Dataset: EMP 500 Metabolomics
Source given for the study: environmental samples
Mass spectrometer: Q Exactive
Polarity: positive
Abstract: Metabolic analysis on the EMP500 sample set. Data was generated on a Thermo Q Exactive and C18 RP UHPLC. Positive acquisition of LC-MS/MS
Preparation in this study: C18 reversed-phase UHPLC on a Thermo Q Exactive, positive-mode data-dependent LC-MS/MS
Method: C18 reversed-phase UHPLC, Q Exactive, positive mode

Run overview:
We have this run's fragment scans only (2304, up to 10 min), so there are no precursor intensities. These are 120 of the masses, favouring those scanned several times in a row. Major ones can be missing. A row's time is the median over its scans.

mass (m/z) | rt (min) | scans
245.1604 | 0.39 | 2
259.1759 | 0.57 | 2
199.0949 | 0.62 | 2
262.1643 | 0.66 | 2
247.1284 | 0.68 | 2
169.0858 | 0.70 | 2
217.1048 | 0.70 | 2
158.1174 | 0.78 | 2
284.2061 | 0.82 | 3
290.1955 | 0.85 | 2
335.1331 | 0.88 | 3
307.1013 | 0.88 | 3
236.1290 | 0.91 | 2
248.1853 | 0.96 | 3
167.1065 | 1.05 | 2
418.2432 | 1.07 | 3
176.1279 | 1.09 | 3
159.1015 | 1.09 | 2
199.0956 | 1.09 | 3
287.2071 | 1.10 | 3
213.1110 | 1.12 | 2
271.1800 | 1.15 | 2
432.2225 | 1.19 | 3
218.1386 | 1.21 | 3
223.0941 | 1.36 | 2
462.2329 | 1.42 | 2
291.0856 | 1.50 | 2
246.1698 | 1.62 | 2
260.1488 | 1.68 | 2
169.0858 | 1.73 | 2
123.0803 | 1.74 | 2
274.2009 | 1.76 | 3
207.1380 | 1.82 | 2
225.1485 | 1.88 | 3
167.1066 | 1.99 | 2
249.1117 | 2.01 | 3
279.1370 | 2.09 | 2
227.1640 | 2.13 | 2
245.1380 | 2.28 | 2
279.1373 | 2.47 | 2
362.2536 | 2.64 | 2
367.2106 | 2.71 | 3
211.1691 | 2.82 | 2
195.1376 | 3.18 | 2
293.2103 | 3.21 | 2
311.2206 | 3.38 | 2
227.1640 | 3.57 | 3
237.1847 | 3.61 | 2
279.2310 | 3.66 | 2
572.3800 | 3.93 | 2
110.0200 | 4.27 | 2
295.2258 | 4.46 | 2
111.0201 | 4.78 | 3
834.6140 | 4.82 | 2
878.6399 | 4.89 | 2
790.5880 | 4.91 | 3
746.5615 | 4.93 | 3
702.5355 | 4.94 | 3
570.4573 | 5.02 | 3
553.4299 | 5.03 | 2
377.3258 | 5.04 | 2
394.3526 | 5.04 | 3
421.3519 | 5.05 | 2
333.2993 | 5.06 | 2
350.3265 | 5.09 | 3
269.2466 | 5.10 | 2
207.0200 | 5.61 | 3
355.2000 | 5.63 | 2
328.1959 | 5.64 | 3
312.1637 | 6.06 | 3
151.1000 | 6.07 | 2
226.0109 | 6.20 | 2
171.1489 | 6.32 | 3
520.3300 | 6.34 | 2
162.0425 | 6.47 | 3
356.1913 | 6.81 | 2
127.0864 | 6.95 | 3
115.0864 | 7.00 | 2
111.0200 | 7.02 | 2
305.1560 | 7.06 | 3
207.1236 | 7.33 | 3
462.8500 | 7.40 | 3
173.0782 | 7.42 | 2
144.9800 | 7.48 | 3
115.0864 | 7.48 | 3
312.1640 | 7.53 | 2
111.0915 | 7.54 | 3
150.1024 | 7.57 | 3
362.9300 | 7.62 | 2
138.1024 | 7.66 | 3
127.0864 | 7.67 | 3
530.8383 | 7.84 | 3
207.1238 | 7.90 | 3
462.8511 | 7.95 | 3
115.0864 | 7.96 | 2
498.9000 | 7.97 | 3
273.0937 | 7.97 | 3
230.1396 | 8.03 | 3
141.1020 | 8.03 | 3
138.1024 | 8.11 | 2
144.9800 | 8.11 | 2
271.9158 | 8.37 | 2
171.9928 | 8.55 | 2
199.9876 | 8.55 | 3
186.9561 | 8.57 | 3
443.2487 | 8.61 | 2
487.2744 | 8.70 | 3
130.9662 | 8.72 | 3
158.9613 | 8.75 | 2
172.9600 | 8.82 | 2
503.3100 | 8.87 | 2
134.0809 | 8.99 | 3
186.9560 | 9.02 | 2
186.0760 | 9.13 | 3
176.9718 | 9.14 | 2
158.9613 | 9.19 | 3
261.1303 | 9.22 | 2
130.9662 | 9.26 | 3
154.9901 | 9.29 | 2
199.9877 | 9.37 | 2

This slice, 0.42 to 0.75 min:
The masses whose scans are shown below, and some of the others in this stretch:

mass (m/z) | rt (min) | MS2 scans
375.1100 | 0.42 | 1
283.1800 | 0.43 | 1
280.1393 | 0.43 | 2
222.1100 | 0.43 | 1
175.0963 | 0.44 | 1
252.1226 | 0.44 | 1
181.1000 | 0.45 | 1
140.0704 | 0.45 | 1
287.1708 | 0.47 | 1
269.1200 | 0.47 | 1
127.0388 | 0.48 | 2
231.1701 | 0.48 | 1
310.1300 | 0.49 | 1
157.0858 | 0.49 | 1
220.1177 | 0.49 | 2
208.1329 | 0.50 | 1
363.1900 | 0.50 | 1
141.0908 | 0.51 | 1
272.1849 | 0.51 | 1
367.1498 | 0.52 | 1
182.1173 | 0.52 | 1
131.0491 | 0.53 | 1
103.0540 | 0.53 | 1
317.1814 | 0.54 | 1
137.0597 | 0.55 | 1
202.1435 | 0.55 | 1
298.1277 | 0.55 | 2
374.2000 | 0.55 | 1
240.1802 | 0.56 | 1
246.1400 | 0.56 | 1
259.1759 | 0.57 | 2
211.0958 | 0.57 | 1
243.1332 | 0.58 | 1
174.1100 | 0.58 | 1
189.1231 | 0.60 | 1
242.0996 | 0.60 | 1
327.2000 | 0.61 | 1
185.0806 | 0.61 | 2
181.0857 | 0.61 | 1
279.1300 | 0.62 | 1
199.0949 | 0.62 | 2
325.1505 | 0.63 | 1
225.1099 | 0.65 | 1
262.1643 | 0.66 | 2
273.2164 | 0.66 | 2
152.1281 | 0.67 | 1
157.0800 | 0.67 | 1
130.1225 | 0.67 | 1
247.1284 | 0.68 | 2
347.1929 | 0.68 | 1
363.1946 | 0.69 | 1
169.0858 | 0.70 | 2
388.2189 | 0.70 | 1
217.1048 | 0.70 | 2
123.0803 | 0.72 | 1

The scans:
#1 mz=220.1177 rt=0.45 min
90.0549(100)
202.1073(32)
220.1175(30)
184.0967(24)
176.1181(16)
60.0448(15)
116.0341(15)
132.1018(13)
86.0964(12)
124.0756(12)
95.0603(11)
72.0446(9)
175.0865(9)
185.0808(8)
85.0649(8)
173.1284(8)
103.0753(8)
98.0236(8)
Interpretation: Ion formula C9H18NO5+; adduct and structure open.
Annotated peaks: 220.1175 = C9H18NO5+ (precursor) | 202.1073 = C9H16NO4+ loss of H2O | 185.0808 = C9H13O4+ loss of H2O + NH3 | 184.0967 = C9H14NO3+ loss of 2 H2O | 132.1018 = C6H14NO2+ loss of C3H4O3 | 124.0756 = C7H10NO+ | 116.0341 = C4H6NO3+ | 103.0753 = C5H11O2+ | 98.0236 = C4H4NO2+ | 90.0549 = C3H8NO2+ | 86.0964 = C5H12N+ | 85.0649 = C5H9O+ | 72.0446 = C3H6NO+ | 60.0448 = C2H6NO+

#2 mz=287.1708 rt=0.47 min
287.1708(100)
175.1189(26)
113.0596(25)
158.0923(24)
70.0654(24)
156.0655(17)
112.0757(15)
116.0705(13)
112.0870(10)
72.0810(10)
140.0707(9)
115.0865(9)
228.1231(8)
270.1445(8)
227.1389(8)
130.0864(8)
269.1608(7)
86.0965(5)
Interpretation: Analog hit: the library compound | CCC=CC(=O)NC(CCCNC(=N)N)C(=O)O | [M+H]+ | delta +30.0106 | +CH2O. Likely C12H22N4O4, observed as [M+H]+. The scaffold is a hypothesis.
Annotated peaks: 287.1708 = C12H23N4O4+ (precursor) | 270.1445 = C12H20N3O4+ loss of NH3 | 269.1608 = C12H21N4O3+ loss of H2O | 228.1231 = C11H18NO4+ loss of CH5N3 | 227.1389 = C11H19N2O3+ loss of CH4N2O | 175.1189 = C6H15N4O2+ | 158.0923 = C6H12N3O2+ | 130.0864 = C6H12NO2+ | 116.0705 = C5H10NO2+ | 115.0865 = C5H11N2O+ | 113.0596 = C6H9O2+ | 112.0870 = C5H10N3+ | 112.0757 = C6H10NO+ | 72.0810 = C4H10N+ | 70.0654 = C4H8N+

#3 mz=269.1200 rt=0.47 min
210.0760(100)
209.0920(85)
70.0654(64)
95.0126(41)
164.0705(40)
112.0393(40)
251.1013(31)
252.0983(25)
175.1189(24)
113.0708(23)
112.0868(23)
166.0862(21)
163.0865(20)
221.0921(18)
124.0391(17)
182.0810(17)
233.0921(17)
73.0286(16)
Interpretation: Fragments with one fitting formula: 113.0708 C5H9N2O+, 112.0868 C5H10N3+, 112.0393 C5H6NO2+, 95.0126 C5H3O2+, 73.0286 C3H5O2+.

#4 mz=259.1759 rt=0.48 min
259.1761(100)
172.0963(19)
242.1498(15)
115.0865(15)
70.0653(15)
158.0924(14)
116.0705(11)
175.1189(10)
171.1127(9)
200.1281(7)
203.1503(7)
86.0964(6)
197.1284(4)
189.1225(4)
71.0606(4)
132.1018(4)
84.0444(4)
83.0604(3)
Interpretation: Level 3: related to the [M+H]+ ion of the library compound, CCC(=O)NC(CCCN=C(N)N)C(=O)O, with +C2H4 (+28.0313 Da). Formula C11H22N4O3, [M+H]+. The link is tentative.
Annotated peaks: 259.1761 = C11H23N4O3+ (precursor) | 242.1498 = C11H20N3O3+ loss of NH3 | 203.1503 = C8H19N4O2+ loss of C3H4O | 200.1281 = C10H18NO3+ loss of CH5N3 | 189.1225 = C8H17N2O3+ loss of C3H6N2 | 175.1189 = C6H15N4O2+ loss of C5H8O | 172.0963 = C8H14NO3+ loss of C3H9N3 | 171.1127 = C8H15N2O2+ loss of C3H8N2O | 158.0924 = C6H12N3O2+ | 116.0705 = C5H10NO2+ | 115.0865 = C5H11N2O+ | 70.0653 = C4H8N+

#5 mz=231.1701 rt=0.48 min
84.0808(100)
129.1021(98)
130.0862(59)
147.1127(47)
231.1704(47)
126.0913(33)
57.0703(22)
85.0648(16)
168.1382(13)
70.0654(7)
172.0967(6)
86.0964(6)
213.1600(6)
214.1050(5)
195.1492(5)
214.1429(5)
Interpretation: Likely formula C11H22N2O3 ([M+H]+, ion C11H23N2O3+). Class: Carboxylic acids and derivatives.
Chance of each structure for C11H22N2O3 [M+H]+: 6-amino-2-(3-methylbutanoylamino)hexanoic acid, CC(C)CC(=O)NC(CCCCN)C(=O)O (12%) | Lys-C5:0, CCCCC(=O)NC(CCCCN)C(=O)O (in silico) (12%) | 2-amino-6-(pentanoylamino)hexanoic acid, CCCCC(=O)NCCCCC(N)C(=O)O (in silico) (3%) | not listed (73%)
Annotated peaks: 231.1704 = C11H23N2O3+ (precursor) | 214.1429 = C11H20NO3+ loss of NH3 | 213.1600 = C11H21N2O2+ loss of H2O | 195.1492 = C11H19N2O+ loss of 2 H2O | 172.0967 = C8H14NO3+ loss of C3H9N | 168.1382 = C10H18NO+ loss of CH5NO2 | 147.1127 = C6H15N2O2+ loss of C5H8O | 130.0862 = C6H12NO2+ | 129.1021 = C6H13N2O+ | 126.0913 = C7H12NO+ | 86.0964 = C5H12N+ | 85.0648 = C5H9O+ | 84.0808 = C5H10N+ | 70.0654 = C4H8N+ | 57.0703 = C4H9+

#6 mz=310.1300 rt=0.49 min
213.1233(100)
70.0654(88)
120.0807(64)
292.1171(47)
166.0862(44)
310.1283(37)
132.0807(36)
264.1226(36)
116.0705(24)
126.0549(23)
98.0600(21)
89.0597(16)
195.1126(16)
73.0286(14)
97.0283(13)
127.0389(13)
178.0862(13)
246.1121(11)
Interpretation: Ion formula probably C15H20NO6+.
Annotated peaks: 310.1283 = C15H20NO6+ (precursor) | 292.1171 = C15H18NO5+ loss of H2O | 264.1226 = C14H18NO4+ loss of CH2O2 | 246.1121 = C14H16NO3+ loss of CH2O2 + H2O | 178.0862 = C10H12NO2+ | 166.0862 = C9H12NO2+ | 132.0807 = C9H10N+ | 127.0389 = C6H7O3+ | 126.0549 = C6H8NO2+ | 120.0807 = C8H10N+ | 116.0705 = C5H10NO2+ | 98.0600 = C5H8NO+ | 97.0283 = C5H5O2+ | 89.0597 = C4H9O2+ | 73.0286 = C3H5O2+ | 70.0654 = C4H8N+

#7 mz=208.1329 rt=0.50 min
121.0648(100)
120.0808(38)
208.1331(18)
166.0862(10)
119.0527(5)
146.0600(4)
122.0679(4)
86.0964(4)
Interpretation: Ion formula C12H18NO2+; adduct and structure open.
Annotated peaks: 208.1331 = C12H18NO2+ (precursor) | 166.0862 = C9H12NO2+ loss of C3H6 | 146.0600 = C9H8NO+ | 121.0648 = C8H9O+ loss of C4H9NO | 120.0808 = C8H10N+ loss of C4H8O2 | 86.0964 = C5H12N+

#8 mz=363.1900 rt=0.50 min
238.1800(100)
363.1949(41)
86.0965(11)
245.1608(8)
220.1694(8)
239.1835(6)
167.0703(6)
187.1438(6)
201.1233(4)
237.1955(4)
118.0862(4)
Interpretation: Formula candidates: C19H27N2O5+ 0.60. If right, neutral C19H26N2O5, [M+H]+. Under C19H27N2O5+: assigned ions: 238.1800 C14H24NO2+, 220.1694 C14H22NO+, 201.1233 C9H17N2O3+, 187.1438 C9H19N2O2+, 167.0703 C9H11O3+, 118.0862 C5H12NO2+, 86.0965 C5H12N+.

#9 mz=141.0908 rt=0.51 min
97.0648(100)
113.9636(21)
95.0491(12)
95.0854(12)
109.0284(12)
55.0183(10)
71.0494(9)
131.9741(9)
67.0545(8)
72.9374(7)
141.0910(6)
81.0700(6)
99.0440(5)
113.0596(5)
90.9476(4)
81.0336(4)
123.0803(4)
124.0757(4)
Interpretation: Ion formula C8H13O2+; adduct and structure open.
Annotated peaks: 141.0910 = C8H13O2+ (precursor) | 123.0803 = C8H11O+ loss of H2O | 113.0596 = C6H9O2+ loss of C2H4 | 99.0440 = C5H7O2+ loss of C3H6 | 97.0648 = C6H9O+ loss of C2H4O | 95.0854 = C7H11+ loss of CH2O2 | 95.0491 = C6H7O+ loss of C2H6O | 81.0700 = C6H9+ loss of C2H4O2 | 81.0336 = C5H5O+ loss of C3H8O | 71.0494 = C4H7O+ loss of C4H6O | 67.0545 = C5H7+ loss of C3H6O2 | 55.0183 = C3H3O+ loss of C5H10O

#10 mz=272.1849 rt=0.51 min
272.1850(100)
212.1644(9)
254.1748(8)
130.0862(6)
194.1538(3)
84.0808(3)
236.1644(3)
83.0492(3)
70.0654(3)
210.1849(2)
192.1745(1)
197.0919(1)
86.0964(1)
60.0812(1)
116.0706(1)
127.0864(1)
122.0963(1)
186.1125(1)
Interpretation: Likely formula C14H25NO4 ([M+H]+, ion C14H26NO4+).
Annotated peaks: 272.1850 = C14H26NO4+ (precursor) | 254.1748 = C14H24NO3+ loss of H2O | 236.1644 = C14H22NO2+ loss of 2 H2O | 212.1644 = C12H22NO2+ loss of C2H4O2 | 210.1849 = C13H24NO+ loss of CH2O3 | 194.1538 = C12H20NO+ loss of C2H6O3 | 192.1745 = C13H22N+ loss of CH4O4 | 186.1125 = C9H16NO3+ loss of C5H10O | 130.0862 = C6H12NO2+ | 122.0963 = C8H12N+ | 116.0706 = C5H10NO2+ | 86.0964 = C5H12N+ | 84.0808 = C5H10N+ | 83.0492 = C5H7O+ | 70.0654 = C4H8N+ | 60.0812 = C3H10N+

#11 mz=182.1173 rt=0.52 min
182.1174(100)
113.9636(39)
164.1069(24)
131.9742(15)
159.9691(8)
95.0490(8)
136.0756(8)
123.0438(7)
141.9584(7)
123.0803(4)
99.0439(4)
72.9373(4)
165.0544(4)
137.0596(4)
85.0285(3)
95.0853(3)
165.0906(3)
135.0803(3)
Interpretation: Likely formula C10H15NO2 ([M+H]+, ion C10H16NO2+).

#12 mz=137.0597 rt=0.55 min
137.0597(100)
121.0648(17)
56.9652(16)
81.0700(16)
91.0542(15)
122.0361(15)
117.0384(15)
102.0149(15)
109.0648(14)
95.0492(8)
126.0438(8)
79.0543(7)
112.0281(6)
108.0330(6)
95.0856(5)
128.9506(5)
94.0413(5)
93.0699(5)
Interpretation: Neutral losses: CO to 109.0648, C2H2O to 95.0492, CO2 to 93.0699, CH2O2 to 91.0542. Fragments with one fitting formula: 121.0648 C8H9O+, 109.0648 C7H9O+, 95.0492 C6H7O+, 93.0699 C7H9+, 91.0542 C7H7+, 81.0700 C6H9+, 79.0543 C6H7+.

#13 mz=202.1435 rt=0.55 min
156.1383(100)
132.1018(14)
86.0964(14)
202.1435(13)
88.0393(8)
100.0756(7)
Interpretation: Level 3: related to the [M+H]+ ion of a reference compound, CC(C)CC(NCC(O)C(O)CO)C(=O)O, with -H2O2 (-34.0055 Da). Ion C10H20NO3+, neutral C10H19NO3. Suggests H2O2 fewer. The scaffold is a hypothesis.
Annotated peaks: 202.1435 = C10H20NO3+ (precursor) | 156.1383 = C9H18NO+ loss of CH2O2 | 132.1018 = C6H14NO2+ loss of C4H6O | 88.0393 = C3H6NO2+ | 86.0964 = C5H12N+

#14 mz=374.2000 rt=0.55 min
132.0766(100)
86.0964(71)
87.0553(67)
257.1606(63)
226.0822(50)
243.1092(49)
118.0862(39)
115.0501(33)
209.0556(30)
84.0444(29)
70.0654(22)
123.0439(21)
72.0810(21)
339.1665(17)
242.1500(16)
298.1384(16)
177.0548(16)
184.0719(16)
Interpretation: Fragments with one fitting formula: 123.0439 C7H7O2+, 118.0862 C5H12NO2+, 115.0501 C4H7N2O2+, 87.0553 C3H7N2O+, 86.0964 C5H12N+, 84.0444 C4H6NO+, 72.0810 C4H10N+, 70.0654 C4H8N+.

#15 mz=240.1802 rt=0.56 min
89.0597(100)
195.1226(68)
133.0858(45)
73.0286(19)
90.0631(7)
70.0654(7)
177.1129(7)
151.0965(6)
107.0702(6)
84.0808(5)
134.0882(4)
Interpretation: Tentatively 3,6,9,12-Tetraoxatetradecan-1-ol, CCOCCOCCOCCOCCO (C10H22O5, [M+NH4]+). Class: Organooxygen compounds.
Chance of each structure for C10H22O5 [M+NH4]+: 3,6,9,12-Tetraoxatetradecan-1-ol, CCOCCOCCOCCOCCO (52%) | not listed (48%)
Annotated peaks: 195.1226 = C8H19O5+ loss of C2H7N | 177.1129 = C8H17O4+ | 151.0965 = C6H15O4+ loss of C4H11NO | 107.0702 = C4H11O3+ | 89.0597 = C4H9O2+ | 73.0286 = C3H5O2+

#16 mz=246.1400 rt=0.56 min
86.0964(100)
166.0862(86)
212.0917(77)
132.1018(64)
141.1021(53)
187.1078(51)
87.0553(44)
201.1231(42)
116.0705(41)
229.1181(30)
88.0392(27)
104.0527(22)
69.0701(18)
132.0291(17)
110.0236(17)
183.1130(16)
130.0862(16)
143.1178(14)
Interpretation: Fragments with one fitting formula: 143.1178 C7H15N2O+, 87.0553 C3H7N2O+.

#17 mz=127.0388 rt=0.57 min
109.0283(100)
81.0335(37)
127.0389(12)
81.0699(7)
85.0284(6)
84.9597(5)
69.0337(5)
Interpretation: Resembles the [M+H-H2O]+ spectrum of 3,4-dihydroxyphenylglycol (OCC(O)c1ccc(O)c(O)c1, m/z 153.0546); the precursor differs by -C2H2. That gives C6H7O3+. The link is tentative.
Annotated peaks: 127.0389 = C6H7O3+ (precursor) | 109.0283 = C6H5O2+ loss of H2O | 85.0284 = C4H5O2+ loss of C2H2O | 81.0335 = C5H5O+ loss of CH2O2 | 69.0337 = C4H5O+ loss of C2H2O2

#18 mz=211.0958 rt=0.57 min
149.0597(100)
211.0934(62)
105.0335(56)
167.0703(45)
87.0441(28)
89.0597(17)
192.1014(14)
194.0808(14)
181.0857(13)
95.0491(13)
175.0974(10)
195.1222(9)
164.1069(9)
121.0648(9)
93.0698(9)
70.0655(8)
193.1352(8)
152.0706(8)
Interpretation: Formula candidates: C11H15O4+ 0.79. If right, neutral C11H14O4, [M+H]+. Under C11H15O4+: fragments: 181.0857 C10H13O3+, 167.0703 C9H11O3+, 149.0597 C9H9O2+, 121.0648 C8H9O+, 105.0335 C7H5O+, 95.0491 C6H7O+, 93.0698 C7H9+, 89.0597 C4H9O2+, 87.0441 C4H7O2+. Neutral losses: CH2O to 181.0857.

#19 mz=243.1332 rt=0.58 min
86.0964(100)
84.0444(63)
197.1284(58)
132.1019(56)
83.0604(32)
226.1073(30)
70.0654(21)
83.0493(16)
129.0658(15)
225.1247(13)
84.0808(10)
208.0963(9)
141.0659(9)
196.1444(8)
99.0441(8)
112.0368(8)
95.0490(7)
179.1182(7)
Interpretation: Ion formula C11H19N2O4+; adduct and structure open. Class: Carboxylic acids and derivatives.
Annotated peaks: 226.1073 = C11H16NO4+ loss of NH3 | 208.0963 = C11H14NO3+ loss of H2O + NH3 | 197.1284 = C10H17N2O2+ loss of CH2O2 | 179.1182 = C10H15N2O+ loss of CH2O2 + H2O | 141.0659 = C6H9N2O2+ | 132.1019 = C6H14NO2+ | 129.0658 = C5H9N2O2+ | 99.0441 = C5H7O2+ | 95.0490 = C6H7O+ | 86.0964 = C5H12N+ | 84.0808 = C5H10N+ | 84.0444 = C4H6NO+ | 83.0604 = C4H7N2+ | 83.0493 = C5H7O+ | 70.0654 = C4H8N+

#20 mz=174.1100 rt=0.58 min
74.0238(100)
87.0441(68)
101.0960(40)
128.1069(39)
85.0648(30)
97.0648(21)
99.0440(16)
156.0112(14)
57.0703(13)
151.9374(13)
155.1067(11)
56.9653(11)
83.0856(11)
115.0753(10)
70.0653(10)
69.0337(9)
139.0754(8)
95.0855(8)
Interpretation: Unknown.

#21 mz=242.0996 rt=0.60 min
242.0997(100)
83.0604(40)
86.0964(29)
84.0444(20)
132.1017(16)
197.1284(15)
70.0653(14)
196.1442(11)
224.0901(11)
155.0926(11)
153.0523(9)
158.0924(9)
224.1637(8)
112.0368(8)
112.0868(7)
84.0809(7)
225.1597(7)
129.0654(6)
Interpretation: Ion formula C9H17NNaO5+; adduct and structure open.
Annotated peaks: 242.0997 = C9H17NNaO5+ (precursor) | 224.0901 = C9H15NNaO4+ loss of H2O | 153.0523 = C6H10NaO3+ loss of C3H7NO2 | 132.1017 = C6H14NO2+ | 112.0368 = C3H7NNaO2+ | 86.0964 = C5H12N+ | 84.0809 = C5H10N+ | 84.0444 = C4H6NO+ | 70.0653 = C4H8N+

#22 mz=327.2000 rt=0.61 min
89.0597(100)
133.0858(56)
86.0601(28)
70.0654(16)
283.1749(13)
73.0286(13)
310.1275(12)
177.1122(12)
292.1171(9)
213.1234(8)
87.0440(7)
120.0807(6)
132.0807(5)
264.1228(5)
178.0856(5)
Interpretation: Fragments with one fitting formula: 133.0858 C6H13O3+, 120.0807 C8H10N+, 89.0597 C4H9O2+, 87.0440 C4H7O2+, 86.0601 C4H8NO+, 73.0286 C3H5O2+, 70.0654 C4H8N+.

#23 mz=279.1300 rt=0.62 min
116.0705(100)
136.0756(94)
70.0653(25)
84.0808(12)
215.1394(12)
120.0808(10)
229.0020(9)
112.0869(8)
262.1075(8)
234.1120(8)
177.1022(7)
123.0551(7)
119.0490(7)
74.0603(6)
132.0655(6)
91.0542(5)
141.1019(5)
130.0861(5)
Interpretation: Formula candidates: C9H19N4O6+ 0.16. Fragments with one fitting formula: 136.0756 C8H10NO+, 132.0655 C5H10NO3+, 120.0808 C8H10N+, 116.0705 C5H10NO2+, 112.0869 C5H10N3+, 91.0542 C7H7+, 84.0808 C5H10N+, 74.0603 C3H8NO+, 70.0653 C4H8N+.

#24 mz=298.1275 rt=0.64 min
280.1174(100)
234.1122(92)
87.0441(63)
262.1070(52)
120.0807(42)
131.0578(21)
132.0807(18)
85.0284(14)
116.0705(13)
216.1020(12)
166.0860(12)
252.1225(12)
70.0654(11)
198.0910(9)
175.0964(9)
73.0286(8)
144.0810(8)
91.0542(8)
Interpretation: Likely formula C14H19NO6 ([M+H]+, ion C14H20NO6+).
Chance of each structure for C14H19NO6 [M+H]+: O=C(O)C(Cc1ccccc1)NCC1(O)OCC(O)C1O (24%) | O=C(O)C(Cc1ccccc1)NCC(=O)C(O)C(O)CO (19%) | not listed (57%)
Annotated peaks: 280.1174 = C14H18NO5+ loss of H2O | 262.1070 = C14H16NO4+ loss of 2 H2O | 252.1225 = C13H18NO4+ loss of CH2O2 | 234.1122 = C13H16NO3+ loss of CH2O2 + H2O | 216.1020 = C13H14NO2+ | 198.0910 = C13H12NO+ | 175.0964 = C8H15O4+ | 166.0860 = C9H12NO2+ | 144.0810 = C10H10N+ | 132.0807 = C9H10N+ | 120.0807 = C8H10N+ | 116.0705 = C5H10NO2+ | 91.0542 = C7H7+ | 87.0441 = C4H7O2+ | 85.0284 = C4H5O2+ | 73.0286 = C3H5O2+ | 70.0654 = C4H8N+

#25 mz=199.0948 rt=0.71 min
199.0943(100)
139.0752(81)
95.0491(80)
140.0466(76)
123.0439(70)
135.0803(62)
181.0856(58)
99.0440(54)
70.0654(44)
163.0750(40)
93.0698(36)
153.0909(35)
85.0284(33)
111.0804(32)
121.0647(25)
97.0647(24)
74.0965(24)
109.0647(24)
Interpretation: Neutral losses: H2O to 181.0856, 2 H2O to 163.0750. Fragments with one fitting formula: 111.0804 C7H11O+, 109.0647 C7H9O+, 99.0440 C5H7O2+, 97.0647 C6H9O+, 95.0491 C6H7O+, 93.0698 C7H9+, 85.0284 C4H5O2+, 70.0654 C4H8N+.

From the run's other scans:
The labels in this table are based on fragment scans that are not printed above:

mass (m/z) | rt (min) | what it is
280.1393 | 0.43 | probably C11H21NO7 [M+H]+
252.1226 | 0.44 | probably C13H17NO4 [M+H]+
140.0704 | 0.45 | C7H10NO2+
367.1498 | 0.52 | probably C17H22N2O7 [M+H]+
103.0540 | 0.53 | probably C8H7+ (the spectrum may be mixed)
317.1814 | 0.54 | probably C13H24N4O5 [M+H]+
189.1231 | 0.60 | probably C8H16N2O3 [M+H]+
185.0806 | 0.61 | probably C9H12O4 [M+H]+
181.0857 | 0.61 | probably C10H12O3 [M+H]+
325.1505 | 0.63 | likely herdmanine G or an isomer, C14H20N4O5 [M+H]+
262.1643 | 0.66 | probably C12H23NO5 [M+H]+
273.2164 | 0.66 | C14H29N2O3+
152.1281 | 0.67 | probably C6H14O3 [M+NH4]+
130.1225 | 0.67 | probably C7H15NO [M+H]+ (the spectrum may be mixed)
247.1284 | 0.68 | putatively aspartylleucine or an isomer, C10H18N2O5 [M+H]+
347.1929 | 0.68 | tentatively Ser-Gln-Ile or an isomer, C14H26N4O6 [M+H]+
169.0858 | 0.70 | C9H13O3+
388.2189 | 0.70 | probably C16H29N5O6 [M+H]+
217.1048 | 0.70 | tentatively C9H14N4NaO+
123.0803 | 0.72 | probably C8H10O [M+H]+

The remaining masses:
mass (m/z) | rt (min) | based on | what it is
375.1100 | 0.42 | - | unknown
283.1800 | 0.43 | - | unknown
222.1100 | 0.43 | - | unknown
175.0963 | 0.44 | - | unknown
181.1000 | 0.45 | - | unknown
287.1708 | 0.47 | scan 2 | probably C12H22N4O4 [M+H]+
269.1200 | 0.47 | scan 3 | unknown
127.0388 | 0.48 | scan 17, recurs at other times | C6H7O3+ (perhaps background, or a peak's tail)
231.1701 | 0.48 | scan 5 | probably C11H22N2O3 [M+H]+
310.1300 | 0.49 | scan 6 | tentatively C15H20NO6+
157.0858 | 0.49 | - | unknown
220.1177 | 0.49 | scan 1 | C9H18NO5+
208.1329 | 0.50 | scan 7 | C12H18NO2+
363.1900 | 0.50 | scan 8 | unknown
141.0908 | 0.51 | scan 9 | C8H13O2+
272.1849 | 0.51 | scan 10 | probably C14H25NO4 [M+H]+
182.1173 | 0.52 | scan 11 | probably C10H15NO2 [M+H]+
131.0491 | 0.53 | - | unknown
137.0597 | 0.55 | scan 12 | unknown
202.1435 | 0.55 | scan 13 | probably C10H19NO3 [M+H]+
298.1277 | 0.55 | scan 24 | probably C14H19NO6 [M+H]+
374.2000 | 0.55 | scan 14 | unknown
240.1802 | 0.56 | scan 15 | tentatively 3,6,9,12-Tetraoxatetradecan-1-ol, C10H22O5 [M+NH4]+, usually a lab contaminant
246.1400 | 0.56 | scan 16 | unknown
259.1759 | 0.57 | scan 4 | probably C11H22N4O3 [M+H]+
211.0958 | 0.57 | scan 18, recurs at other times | unknown (perhaps background, or a peak's tail)
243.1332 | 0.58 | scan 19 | C11H19N2O4+
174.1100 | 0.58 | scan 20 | unknown
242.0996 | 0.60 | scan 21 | C9H17NNaO5+
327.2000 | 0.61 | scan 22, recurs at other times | unknown (perhaps background, or a peak's tail)
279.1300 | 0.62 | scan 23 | unknown
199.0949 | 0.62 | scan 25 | unknown
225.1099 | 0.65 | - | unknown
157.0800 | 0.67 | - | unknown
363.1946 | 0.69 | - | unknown